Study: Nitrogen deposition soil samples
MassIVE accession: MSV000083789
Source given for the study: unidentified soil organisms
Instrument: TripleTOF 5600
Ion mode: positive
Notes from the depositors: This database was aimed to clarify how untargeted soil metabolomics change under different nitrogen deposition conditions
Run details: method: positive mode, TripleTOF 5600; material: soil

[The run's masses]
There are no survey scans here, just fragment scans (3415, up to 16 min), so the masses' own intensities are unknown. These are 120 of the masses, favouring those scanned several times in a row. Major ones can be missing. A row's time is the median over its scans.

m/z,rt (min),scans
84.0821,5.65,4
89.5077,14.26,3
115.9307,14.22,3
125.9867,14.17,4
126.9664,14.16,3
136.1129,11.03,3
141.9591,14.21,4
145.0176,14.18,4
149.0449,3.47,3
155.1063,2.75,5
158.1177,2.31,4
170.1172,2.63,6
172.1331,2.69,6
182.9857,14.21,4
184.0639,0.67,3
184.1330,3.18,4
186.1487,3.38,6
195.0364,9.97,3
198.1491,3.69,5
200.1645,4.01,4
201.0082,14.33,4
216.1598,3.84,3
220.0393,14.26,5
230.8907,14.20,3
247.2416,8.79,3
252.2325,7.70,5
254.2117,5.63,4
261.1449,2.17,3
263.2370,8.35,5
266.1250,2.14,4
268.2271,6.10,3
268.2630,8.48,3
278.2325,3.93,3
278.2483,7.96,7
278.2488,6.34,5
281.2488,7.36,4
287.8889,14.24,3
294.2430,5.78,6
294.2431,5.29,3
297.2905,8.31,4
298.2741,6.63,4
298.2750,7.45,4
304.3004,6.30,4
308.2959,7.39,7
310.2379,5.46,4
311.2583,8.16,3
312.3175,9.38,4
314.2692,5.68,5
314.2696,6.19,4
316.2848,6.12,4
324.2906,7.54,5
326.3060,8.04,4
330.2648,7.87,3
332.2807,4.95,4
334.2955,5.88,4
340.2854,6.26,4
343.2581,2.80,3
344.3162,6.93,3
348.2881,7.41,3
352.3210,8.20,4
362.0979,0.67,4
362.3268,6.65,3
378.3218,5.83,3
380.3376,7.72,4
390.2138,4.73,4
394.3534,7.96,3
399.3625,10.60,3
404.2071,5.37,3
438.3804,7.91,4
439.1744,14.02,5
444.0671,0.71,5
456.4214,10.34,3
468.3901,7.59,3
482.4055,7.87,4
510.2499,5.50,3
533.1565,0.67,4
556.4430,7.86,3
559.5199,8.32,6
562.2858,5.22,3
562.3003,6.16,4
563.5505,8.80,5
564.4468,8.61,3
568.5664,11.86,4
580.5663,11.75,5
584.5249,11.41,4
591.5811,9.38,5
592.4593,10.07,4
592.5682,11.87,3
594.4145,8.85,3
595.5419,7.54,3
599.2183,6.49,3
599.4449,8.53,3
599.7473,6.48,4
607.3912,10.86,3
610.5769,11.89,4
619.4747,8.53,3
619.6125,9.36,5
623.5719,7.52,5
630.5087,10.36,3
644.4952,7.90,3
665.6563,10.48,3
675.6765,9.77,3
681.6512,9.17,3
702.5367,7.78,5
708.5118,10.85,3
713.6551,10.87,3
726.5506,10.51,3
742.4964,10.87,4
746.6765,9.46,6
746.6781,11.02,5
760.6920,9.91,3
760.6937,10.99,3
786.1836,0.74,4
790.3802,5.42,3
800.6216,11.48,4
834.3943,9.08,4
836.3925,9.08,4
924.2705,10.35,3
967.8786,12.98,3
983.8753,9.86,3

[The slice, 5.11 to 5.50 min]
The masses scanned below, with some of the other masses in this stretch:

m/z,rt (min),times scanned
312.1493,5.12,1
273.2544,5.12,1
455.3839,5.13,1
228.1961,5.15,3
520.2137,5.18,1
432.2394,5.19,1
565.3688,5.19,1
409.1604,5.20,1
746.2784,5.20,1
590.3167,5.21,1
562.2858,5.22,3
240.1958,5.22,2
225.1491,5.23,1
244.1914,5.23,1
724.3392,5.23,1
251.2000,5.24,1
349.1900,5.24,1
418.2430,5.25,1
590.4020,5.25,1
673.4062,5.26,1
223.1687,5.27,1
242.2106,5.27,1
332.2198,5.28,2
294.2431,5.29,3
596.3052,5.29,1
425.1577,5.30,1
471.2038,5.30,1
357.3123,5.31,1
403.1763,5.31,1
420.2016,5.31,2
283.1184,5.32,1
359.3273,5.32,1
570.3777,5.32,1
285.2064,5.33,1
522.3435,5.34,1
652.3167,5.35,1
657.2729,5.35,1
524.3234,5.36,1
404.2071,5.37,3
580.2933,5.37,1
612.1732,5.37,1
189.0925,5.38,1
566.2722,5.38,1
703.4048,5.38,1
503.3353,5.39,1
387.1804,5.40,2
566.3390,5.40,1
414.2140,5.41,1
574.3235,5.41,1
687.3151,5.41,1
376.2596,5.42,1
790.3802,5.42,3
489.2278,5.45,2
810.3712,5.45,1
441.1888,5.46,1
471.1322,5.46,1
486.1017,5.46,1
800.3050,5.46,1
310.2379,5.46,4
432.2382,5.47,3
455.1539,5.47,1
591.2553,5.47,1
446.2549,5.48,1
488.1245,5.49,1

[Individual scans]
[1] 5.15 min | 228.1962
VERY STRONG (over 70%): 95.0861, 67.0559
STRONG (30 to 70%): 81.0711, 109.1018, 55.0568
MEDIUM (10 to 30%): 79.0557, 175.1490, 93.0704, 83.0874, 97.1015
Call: Ion formula C13H26NO2+; adduct and structure open. Confidence 1.00.
Annotated peaks:
67.0559: C5H7+
79.0557: C6H7+
81.0711: C6H9+
93.0704: C7H9+
95.0861: C7H11+
97.1015: C7H13+
109.1018: C8H13+
175.1490: C13H19+ (2 H2O + NH3 lost)

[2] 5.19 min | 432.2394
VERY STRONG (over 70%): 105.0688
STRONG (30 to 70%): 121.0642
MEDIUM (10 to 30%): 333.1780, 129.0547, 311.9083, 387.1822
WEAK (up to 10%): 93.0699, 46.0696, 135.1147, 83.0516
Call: Best ion formula, uncertain: C24H34NO6+. Confidence 0.85.
Annotated peaks:
93.0699: C7H9+
105.0688: C8H9+
121.0642: C8H9O+
129.0547: C6H9O3+
387.1822: C22H27O6+ (C2H7N lost)

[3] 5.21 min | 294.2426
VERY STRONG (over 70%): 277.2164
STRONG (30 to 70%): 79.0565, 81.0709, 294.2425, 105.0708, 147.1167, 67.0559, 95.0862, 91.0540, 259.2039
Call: Ion formula C18H32NO2+; adduct and structure open. Confidence 0.97.
Annotated peaks:
67.0559: C5H7+
81.0709: C6H9+
91.0540: C7H7+
95.0862: C7H11+
105.0708: C8H9+
147.1167: C11H15+
277.2164: C18H29O2+ (NH3 lost)
294.2425: C18H32NO2+ precursor

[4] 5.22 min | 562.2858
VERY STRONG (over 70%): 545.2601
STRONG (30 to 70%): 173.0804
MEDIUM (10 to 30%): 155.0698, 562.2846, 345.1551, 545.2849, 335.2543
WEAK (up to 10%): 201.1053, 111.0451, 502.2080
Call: Best ion formula, uncertain: C26H44NO12+. Confidence 0.69.
Annotated peaks:
111.0451: C6H7O2+
155.0698: C8H11O3+
173.0804: C8H13O4+
345.1551: C16H25O8+
545.2601: C26H41O12+ (NH3 lost)
562.2846: C26H44NO12+ precursor

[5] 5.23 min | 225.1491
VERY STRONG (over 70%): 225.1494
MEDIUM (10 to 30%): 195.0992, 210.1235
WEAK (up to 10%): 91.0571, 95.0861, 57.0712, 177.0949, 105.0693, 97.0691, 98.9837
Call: Best ion formula, uncertain: C13H21O3+.

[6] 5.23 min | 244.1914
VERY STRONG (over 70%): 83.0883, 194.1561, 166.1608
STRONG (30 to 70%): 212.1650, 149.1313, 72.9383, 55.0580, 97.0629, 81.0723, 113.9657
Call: C13H26NO3+; most likely C13H25NO3 as [M+H]+. No structure assigned. Much of the strong signal is not assigned to this ion.

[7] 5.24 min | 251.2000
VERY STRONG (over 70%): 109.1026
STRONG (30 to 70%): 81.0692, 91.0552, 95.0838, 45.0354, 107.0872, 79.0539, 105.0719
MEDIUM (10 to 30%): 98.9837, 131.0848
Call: Ion formula C16H27O2+; adduct and structure open. Confidence 0.96.
Annotated peaks:
79.0539: C6H7+
81.0692: C6H9+
91.0552: C7H7+
107.0872: C8H11+
109.1026: C8H13+
131.0848: C10H11+

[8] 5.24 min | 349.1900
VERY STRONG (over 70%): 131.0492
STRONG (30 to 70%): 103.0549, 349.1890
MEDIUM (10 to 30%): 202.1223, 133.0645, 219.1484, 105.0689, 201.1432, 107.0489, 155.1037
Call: Tentatively O=C(C=Cc1ccccc1)NCCCCNC(=O)C=Cc1ccccc1 (C22H24N2O2, [M+H]+). Confidence 0.59.
Chance of each structure for C22H24N2O2 [M+H]+:
O=C(C=Cc1ccccc1)NCCCCNC(=O)C=Cc1ccccc1: 0.59
2-ethenyl-N-[4-[(2-ethenylbenzoyl)amino]butyl]benzamide, C=Cc1ccccc1C(=O)NCCCCNC(=O)c1ccccc1C=C: 0.03
none of these: 0.38
Annotated peaks:
103.0549: C8H7+
105.0689: C8H9+
107.0489: C7H7O+
131.0492: C9H7O+
133.0645: C9H9O+
202.1223: C13H16NO+
219.1484: C13H19N2O+
349.1890: C22H25N2O2+ precursor

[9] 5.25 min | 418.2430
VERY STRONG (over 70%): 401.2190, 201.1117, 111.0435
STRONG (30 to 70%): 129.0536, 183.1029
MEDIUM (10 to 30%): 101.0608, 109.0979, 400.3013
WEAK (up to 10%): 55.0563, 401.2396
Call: Ion formula C20H36NO8+; adduct and structure open. Confidence 1.00.
Annotated peaks:
101.0608: C5H9O2+
111.0435: C6H7O2+
129.0536: C6H9O3+
183.1029: C10H15O3+
201.1117: C10H17O4+
401.2190: C20H33O8+ (NH3 lost)

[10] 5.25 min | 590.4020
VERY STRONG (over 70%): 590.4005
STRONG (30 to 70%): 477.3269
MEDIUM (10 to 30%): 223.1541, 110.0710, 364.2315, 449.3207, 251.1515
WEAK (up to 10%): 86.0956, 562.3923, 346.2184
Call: C30H52N7O5+; most likely C30H51N7O5 as [M+H]+. No structure assigned. A better scan would help confirm this. Confidence 0.72.
Annotated peaks:
86.0956: C5H12N+
110.0710: C5H8N3+
251.1515: C12H19N4O2+
346.2184: C13H28N7O4+
364.2315: C13H30N7O5+
477.3269: C29H41N4O2+
590.4005: C30H52N7O5+ precursor

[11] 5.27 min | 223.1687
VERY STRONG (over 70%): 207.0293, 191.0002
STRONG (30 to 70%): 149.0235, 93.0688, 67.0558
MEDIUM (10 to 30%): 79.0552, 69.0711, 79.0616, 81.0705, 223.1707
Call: Best ion formula, uncertain: C14H23O2+. Much of the strong signal is not assigned to this ion.

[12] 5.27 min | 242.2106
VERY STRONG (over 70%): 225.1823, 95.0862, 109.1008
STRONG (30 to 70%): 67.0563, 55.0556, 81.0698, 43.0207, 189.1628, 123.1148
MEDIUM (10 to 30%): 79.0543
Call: Ion formula C14H28NO2+; adduct and structure open. Confidence 0.97.
Annotated peaks:
55.0556: C4H7+
79.0543: C6H7+
81.0698: C6H9+
95.0862: C7H11+
109.1008: C8H13+
189.1628: C14H21+ (2 H2O + NH3 lost)

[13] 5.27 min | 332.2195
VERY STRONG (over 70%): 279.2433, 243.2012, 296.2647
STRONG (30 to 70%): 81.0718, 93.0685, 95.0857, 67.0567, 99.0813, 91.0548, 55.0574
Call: Ion formula C18H31NNaO3+; adduct and structure open. This ion alone may not settle the call.

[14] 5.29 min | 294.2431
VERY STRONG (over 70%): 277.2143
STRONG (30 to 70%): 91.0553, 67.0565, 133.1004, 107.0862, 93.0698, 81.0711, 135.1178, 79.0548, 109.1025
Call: C18H32NO2+; most likely C18H31NO2 as [M+H]+. No structure assigned. Confidence 0.72.
Annotated peaks:
79.0548: C6H7+
81.0711: C6H9+
91.0553: C7H7+
93.0698: C7H9+
107.0862: C8H11+
109.1025: C8H13+
133.1004: C10H13+
135.1178: C10H15+

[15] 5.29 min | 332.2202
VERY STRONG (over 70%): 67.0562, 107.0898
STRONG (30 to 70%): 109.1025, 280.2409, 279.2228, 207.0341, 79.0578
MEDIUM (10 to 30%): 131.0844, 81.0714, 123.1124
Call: Low-mass fragments fit 109.1025 C8H13+, 81.0714 C6H9+. Formula: undetermined. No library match.

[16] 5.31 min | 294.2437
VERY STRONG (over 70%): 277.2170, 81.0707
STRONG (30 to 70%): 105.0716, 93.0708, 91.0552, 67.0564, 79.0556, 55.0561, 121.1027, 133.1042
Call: Mass differences fit NH3 to 277.2170. Candidate ion formulas, none certain: C18H32NO2+ 0.89. Assuming C18H32NO2+: assigned ions: 277.2170 C18H29O2+, 121.1027 C9H13+, 105.0716 C8H9+, 93.0708 C7H9+, 91.0552 C7H7+, 81.0707 C6H9+, 79.0556 C6H7+. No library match.

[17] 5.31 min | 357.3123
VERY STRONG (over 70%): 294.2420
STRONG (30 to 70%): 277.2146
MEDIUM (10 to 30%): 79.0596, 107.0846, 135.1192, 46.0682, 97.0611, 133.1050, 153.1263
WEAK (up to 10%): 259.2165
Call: Candidate ion formulas, none certain: C20H41N2O3+ 0.27. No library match.

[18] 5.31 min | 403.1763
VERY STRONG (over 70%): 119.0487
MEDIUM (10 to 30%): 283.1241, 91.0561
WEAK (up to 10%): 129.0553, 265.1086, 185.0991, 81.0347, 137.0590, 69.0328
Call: C22H27O7+; most likely C22H26O7 as [M+H]+. No structure assigned. Confidence 0.90. Likely class: Benzene and substituted derivatives.
Annotated peaks:
119.0487: C8H7O+
129.0553: C6H9O3+

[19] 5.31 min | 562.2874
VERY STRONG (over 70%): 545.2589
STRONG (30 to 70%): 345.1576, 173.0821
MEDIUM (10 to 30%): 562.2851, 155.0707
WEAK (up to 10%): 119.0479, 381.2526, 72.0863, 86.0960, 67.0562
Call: Best ion formula, uncertain: C26H44NO12+. Confidence 0.69.
Annotated peaks:
155.0707: C8H11O3+
173.0821: C8H13O4+
345.1576: C16H25O8+
545.2589: C26H41O12+ (NH3 lost)
562.2851: C26H44NO12+ precursor

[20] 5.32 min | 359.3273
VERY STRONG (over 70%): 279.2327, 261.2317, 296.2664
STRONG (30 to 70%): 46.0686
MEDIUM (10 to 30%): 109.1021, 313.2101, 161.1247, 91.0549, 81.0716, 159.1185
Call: Low-mass fragments fit 109.1021 C8H13+, 91.0549 C7H7+, 81.0716 C6H9+. Commonly read as 91.0549 (benzyl or tropylium), though other structures fit. Formula: undetermined. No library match.

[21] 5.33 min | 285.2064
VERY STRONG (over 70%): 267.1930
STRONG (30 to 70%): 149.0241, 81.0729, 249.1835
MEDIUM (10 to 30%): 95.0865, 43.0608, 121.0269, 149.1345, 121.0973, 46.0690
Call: Best ion formula, uncertain: C16H29O4+.

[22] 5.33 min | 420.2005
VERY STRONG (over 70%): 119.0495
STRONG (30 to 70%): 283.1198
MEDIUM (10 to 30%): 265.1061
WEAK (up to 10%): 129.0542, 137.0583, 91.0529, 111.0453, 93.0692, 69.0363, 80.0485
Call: Appears at about the same time as scan 18, and together they fit one molecule, C22H26O7, as [M+H]+ there and [M+NH4]+ here. So this ion is probably C22H30NO7+.
Annotated peaks:
111.0453: C6H7O2+
119.0495: C8H7O+
129.0542: C6H9O3+
265.1061: C14H17O5+
283.1198: C14H19O6+

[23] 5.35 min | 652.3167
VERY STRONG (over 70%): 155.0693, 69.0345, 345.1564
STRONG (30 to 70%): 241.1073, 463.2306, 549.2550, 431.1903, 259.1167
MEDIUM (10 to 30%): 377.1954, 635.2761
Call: Best ion formula, uncertain: C29H50NO15+. Confidence 0.77. Likely class: Carboxylic acids and derivatives. A better scan would help confirm this.
Annotated peaks:
69.0345: C4H5O+
155.0693: C8H11O3+
241.1073: C12H17O5+
259.1167: C12H19O6+
345.1564: C16H25O8+
431.1903: C20H31O10+
549.2550: C25H41O13+

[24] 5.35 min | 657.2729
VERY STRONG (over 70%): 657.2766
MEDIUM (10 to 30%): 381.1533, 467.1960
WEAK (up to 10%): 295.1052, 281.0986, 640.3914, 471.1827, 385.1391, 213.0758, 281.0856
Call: C29H46NaO15+; most likely C29H46O15 as [M+Na]+. No structure assigned. Confidence 0.89. Likely class: Carboxylic acids and derivatives. A better scan would help confirm this.
Chance of each structure for C29H46O15 [M+Na]+:
COC(=O)CC(C)OC(=O)CC(C)OC(=O)CC(C)OC(=O)CC(C)OC(=O)CC(C)OC(=O)CC(C)OC(=O)CC(C)O (in silico): 0.15
none of these: 0.85
Annotated peaks:
295.1052: C11H19O9+
471.1827: C20H32NaO11+
657.2766: C29H46NaO15+ precursor

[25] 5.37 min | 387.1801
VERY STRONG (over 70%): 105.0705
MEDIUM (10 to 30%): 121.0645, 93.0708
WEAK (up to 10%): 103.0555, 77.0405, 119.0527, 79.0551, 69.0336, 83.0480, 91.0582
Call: Tentatively Cc1ccc(C2OC3COC(c4ccc(C)cc4)OC3C(C(O)CO)O2)cc1 (C22H26O6, [M+H]+). Confidence 0.50.
Chance of each structure for C22H26O6 [M+H]+:
Cc1ccc(C2OC3COC(c4ccc(C)cc4)OC3C(C(O)CO)O2)cc1: 0.50
Cc1ccc(C2OCC(C3OC(c4ccc(C)cc4)OC3C(O)CO)O2)cc1: 0.05
Cc1ccc(C2OCC(C(O)C(O)C3COC(c4ccc(C)cc4)O3)O2)cc1: 0.04
none of these: 0.41
Annotated peaks:
79.0551: C6H7+
93.0708: C7H9+
103.0555: C8H7+
105.0705: C8H9+
121.0645: C8H9O+

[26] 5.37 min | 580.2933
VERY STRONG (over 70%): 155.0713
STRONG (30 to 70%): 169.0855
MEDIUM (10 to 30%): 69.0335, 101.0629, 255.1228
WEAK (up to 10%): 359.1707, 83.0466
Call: C26H46NO13+; most likely C26H42O13 as [M+NH4]+. No structure assigned. Confidence 0.90.
Annotated peaks:
69.0335: C4H5O+
155.0713: C8H11O3+
169.0855: C9H13O3+
255.1228: C13H19O5+
359.1707: C17H27O8+

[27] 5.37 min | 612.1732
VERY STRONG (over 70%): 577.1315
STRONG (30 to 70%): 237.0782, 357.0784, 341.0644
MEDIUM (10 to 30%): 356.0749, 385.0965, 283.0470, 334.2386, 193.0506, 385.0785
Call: C30H30NO13+; most likely C30H26O13 as [M+NH4]+. No structure assigned. A better scan would help confirm this. Confidence 0.82.
Chance of each structure for C30H26O13 [M+NH4]+:
O=C(O)c1ccc(C(=O)OCCOC(=O)c2ccc(C(=O)OCCOC(=O)c3ccc(C(=O)OCCO)cc3)cc2)cc1: 0.40
none of these: 0.60
Annotated peaks:
193.0506: C10H9O4+
237.0782: C12H13O5+
283.0470: C12H11O8+
341.0644: C18H13O7+
357.0784: C22H13O5+
385.0785: C16H17O11+
577.1315: C30H25O12+ (H2O + NH3 lost)

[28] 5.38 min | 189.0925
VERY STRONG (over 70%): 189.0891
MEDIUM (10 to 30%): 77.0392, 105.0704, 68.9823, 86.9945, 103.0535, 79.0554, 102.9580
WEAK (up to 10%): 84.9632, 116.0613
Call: Low-mass fragments fit 105.0704 C8H9+, 79.0554 C6H7+, 77.0392 C6H5+. Formula: undetermined. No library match.

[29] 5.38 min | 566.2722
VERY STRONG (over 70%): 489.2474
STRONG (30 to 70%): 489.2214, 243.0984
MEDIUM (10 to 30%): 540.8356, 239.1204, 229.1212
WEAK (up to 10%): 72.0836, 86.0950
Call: Candidate ion formulas, none certain: C25H45NO11P+ 0.09. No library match.

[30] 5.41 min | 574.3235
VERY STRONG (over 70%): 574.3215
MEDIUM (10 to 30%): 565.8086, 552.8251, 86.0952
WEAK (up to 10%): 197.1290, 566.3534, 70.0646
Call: Low-mass fragments fit 86.0952 C5H12N+, 70.0646 C4H8N+. Commonly read as 86.0952 (leucine or isoleucine immonium), though other structures fit. Formula: undetermined. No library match.

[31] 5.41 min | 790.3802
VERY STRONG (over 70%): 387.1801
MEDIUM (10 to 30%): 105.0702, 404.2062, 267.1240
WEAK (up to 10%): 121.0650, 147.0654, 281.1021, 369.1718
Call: Elutes with scan 25, and the two masses fit one molecule, C22H26O6, as [M+H]+ there and [2M+NH4]+ here. So this ion is probably C44H56NO12+.
Annotated peaks:
105.0702: C8H9+
121.0650: C8H9O+
267.1240: C14H19O5+
387.1801: C22H27O6+
404.2062: C22H30NO6+

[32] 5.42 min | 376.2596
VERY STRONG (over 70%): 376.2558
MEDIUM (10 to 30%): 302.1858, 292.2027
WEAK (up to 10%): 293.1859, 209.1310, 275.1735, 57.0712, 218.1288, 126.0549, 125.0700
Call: Candidate ion formulas, none certain: C21H34N3O3+ 0.78. The first would be C21H33N3O3 as [M+H]+. Assuming C21H34N3O3+: peaks explained: 302.1858 C17H24N3O2+, 293.1859 C16H25N2O3+, 292.2027 C16H26N3O2+, 218.1288 C12H16N3O+, 209.1310 C11H17N2O2+, 126.0549 C6H8NO2+, 125.0700 C6H9N2O+, 57.0712 C4H9+. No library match.

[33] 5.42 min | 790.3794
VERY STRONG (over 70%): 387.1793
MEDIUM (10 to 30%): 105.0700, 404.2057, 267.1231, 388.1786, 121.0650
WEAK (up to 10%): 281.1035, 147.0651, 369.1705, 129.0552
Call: Comes out with scan 25, and the two masses fit one molecule, C22H26O6, as [M+H]+ there and [2M+NH4]+ here. The ion is then C44H56NO12+.
Annotated peaks:
105.0700: C8H9+
121.0650: C8H9O+
147.0651: C6H11O4+
267.1231: C14H19O5+
281.1035: C14H17O6+
369.1705: C22H25O5+
387.1793: C22H27O6+
388.1786: C21H26NO6+

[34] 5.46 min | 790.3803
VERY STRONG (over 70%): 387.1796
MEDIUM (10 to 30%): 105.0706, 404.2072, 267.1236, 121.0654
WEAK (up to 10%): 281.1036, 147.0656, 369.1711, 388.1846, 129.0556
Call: Comes out with scan 25, and together they fit one molecule, C22H26O6, as [M+H]+ there and [2M+NH4]+ here. So this ion is probably C44H56NO12+.
Annotated peaks:
105.0706: C8H9+
121.0654: C8H9O+
147.0656: C6H11O4+
267.1236: C14H19O5+
281.1036: C14H17O6+
369.1711: C22H25O5+
387.1796: C22H27O6+
404.2072: C22H30NO6+

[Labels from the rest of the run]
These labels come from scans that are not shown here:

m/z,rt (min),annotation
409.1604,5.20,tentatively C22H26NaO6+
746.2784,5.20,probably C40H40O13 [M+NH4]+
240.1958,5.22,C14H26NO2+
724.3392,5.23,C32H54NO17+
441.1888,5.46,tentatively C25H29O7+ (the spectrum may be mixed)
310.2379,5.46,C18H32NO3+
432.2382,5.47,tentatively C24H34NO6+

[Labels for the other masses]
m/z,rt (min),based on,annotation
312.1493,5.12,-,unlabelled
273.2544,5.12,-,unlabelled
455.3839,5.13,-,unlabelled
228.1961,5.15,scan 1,C13H26NO2+
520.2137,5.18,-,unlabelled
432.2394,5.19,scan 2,tentatively C24H34NO6+
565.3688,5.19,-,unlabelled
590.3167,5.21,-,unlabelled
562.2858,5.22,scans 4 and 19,tentatively C26H44NO12+
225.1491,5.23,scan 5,tentatively C13H21O3+
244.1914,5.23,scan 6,probably C13H25NO3 [M+H]+ (the spectrum may be mixed)
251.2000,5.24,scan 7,C16H27O2+
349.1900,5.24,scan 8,"tentatively O=C(C=Cc1ccccc1)NCCCCNC(=O)C=Cc1ccccc1, C22H24N2O2 [M+H]+"
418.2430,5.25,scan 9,C20H36NO8+
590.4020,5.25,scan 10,probably C30H51N7O5 [M+H]+
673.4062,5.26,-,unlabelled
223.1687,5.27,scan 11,tentatively C14H23O2+ (the spectrum may be mixed)
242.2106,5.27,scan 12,C14H28NO2+
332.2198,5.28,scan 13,probably C18H31NNaO3+
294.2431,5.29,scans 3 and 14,probably C18H31NO2 [M+H]+
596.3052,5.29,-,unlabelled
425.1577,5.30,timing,probably [M+Na]+ of the molecule that gives 403.1763 (C22H26O7)
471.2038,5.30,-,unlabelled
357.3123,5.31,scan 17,unlabelled
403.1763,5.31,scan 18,probably C22H26O7 [M+H]+
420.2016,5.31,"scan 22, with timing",probably [M+NH4]+ of the molecule that gives 403.1763 (C22H26O7)
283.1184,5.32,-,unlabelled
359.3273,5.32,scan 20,unlabelled
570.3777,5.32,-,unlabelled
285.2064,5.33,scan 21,tentatively C16H29O4+
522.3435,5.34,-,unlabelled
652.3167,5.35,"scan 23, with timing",probably [M+NH4]+ of the molecule that gives 657.2729 (C29H46O15)
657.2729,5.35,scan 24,probably C29H46O15 [M+Na]+
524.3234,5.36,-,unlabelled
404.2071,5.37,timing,probably [M+NH4]+ of the molecule that gives 387.1804 (C22H26O6)
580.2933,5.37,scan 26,probably C26H42O13 [M+NH4]+
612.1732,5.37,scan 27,probably C30H26O13 [M+NH4]+
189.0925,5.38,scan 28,unlabelled
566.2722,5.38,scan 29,unlabelled
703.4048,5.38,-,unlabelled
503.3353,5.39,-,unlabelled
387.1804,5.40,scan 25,"tentatively Cc1ccc(C2OC3COC(c4ccc(C)cc4)OC3C(C(O)CO)O2)cc1, C22H26O6 [M+H]+"
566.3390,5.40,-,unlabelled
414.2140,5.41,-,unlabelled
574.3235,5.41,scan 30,unlabelled
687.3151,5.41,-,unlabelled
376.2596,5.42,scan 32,unlabelled
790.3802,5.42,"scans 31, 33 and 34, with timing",probably [2M+NH4]+ of the molecule that gives 387.1804 (C22H26O6)
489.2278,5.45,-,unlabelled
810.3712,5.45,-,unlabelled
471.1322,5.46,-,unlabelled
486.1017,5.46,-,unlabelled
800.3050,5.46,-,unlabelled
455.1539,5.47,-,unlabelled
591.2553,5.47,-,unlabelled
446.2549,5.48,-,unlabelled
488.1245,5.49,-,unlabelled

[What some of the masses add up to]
- At 5.31 min, 3 masses probably come from one molecule, C22H26O7: 403.1763 [M+H]+, 425.1577 [M+Na]+ and 420.2016 [M+NH4]+.
- At 5.35 min, 2 masses probably come from one molecule, C29H46O15: 657.2729 [M+Na]+ and 652.3167 [M+NH4]+.
- At 5.40 min, 3 masses probably come from one molecule, tentatively Cc1ccc(C2OC3COC(c4ccc(C)cc4)OC3C(C(O)CO)O2)cc1 (C22H26O6): 387.1804 [M+H]+, 404.2071 [M+NH4]+ and 790.3802 [2M+NH4]+.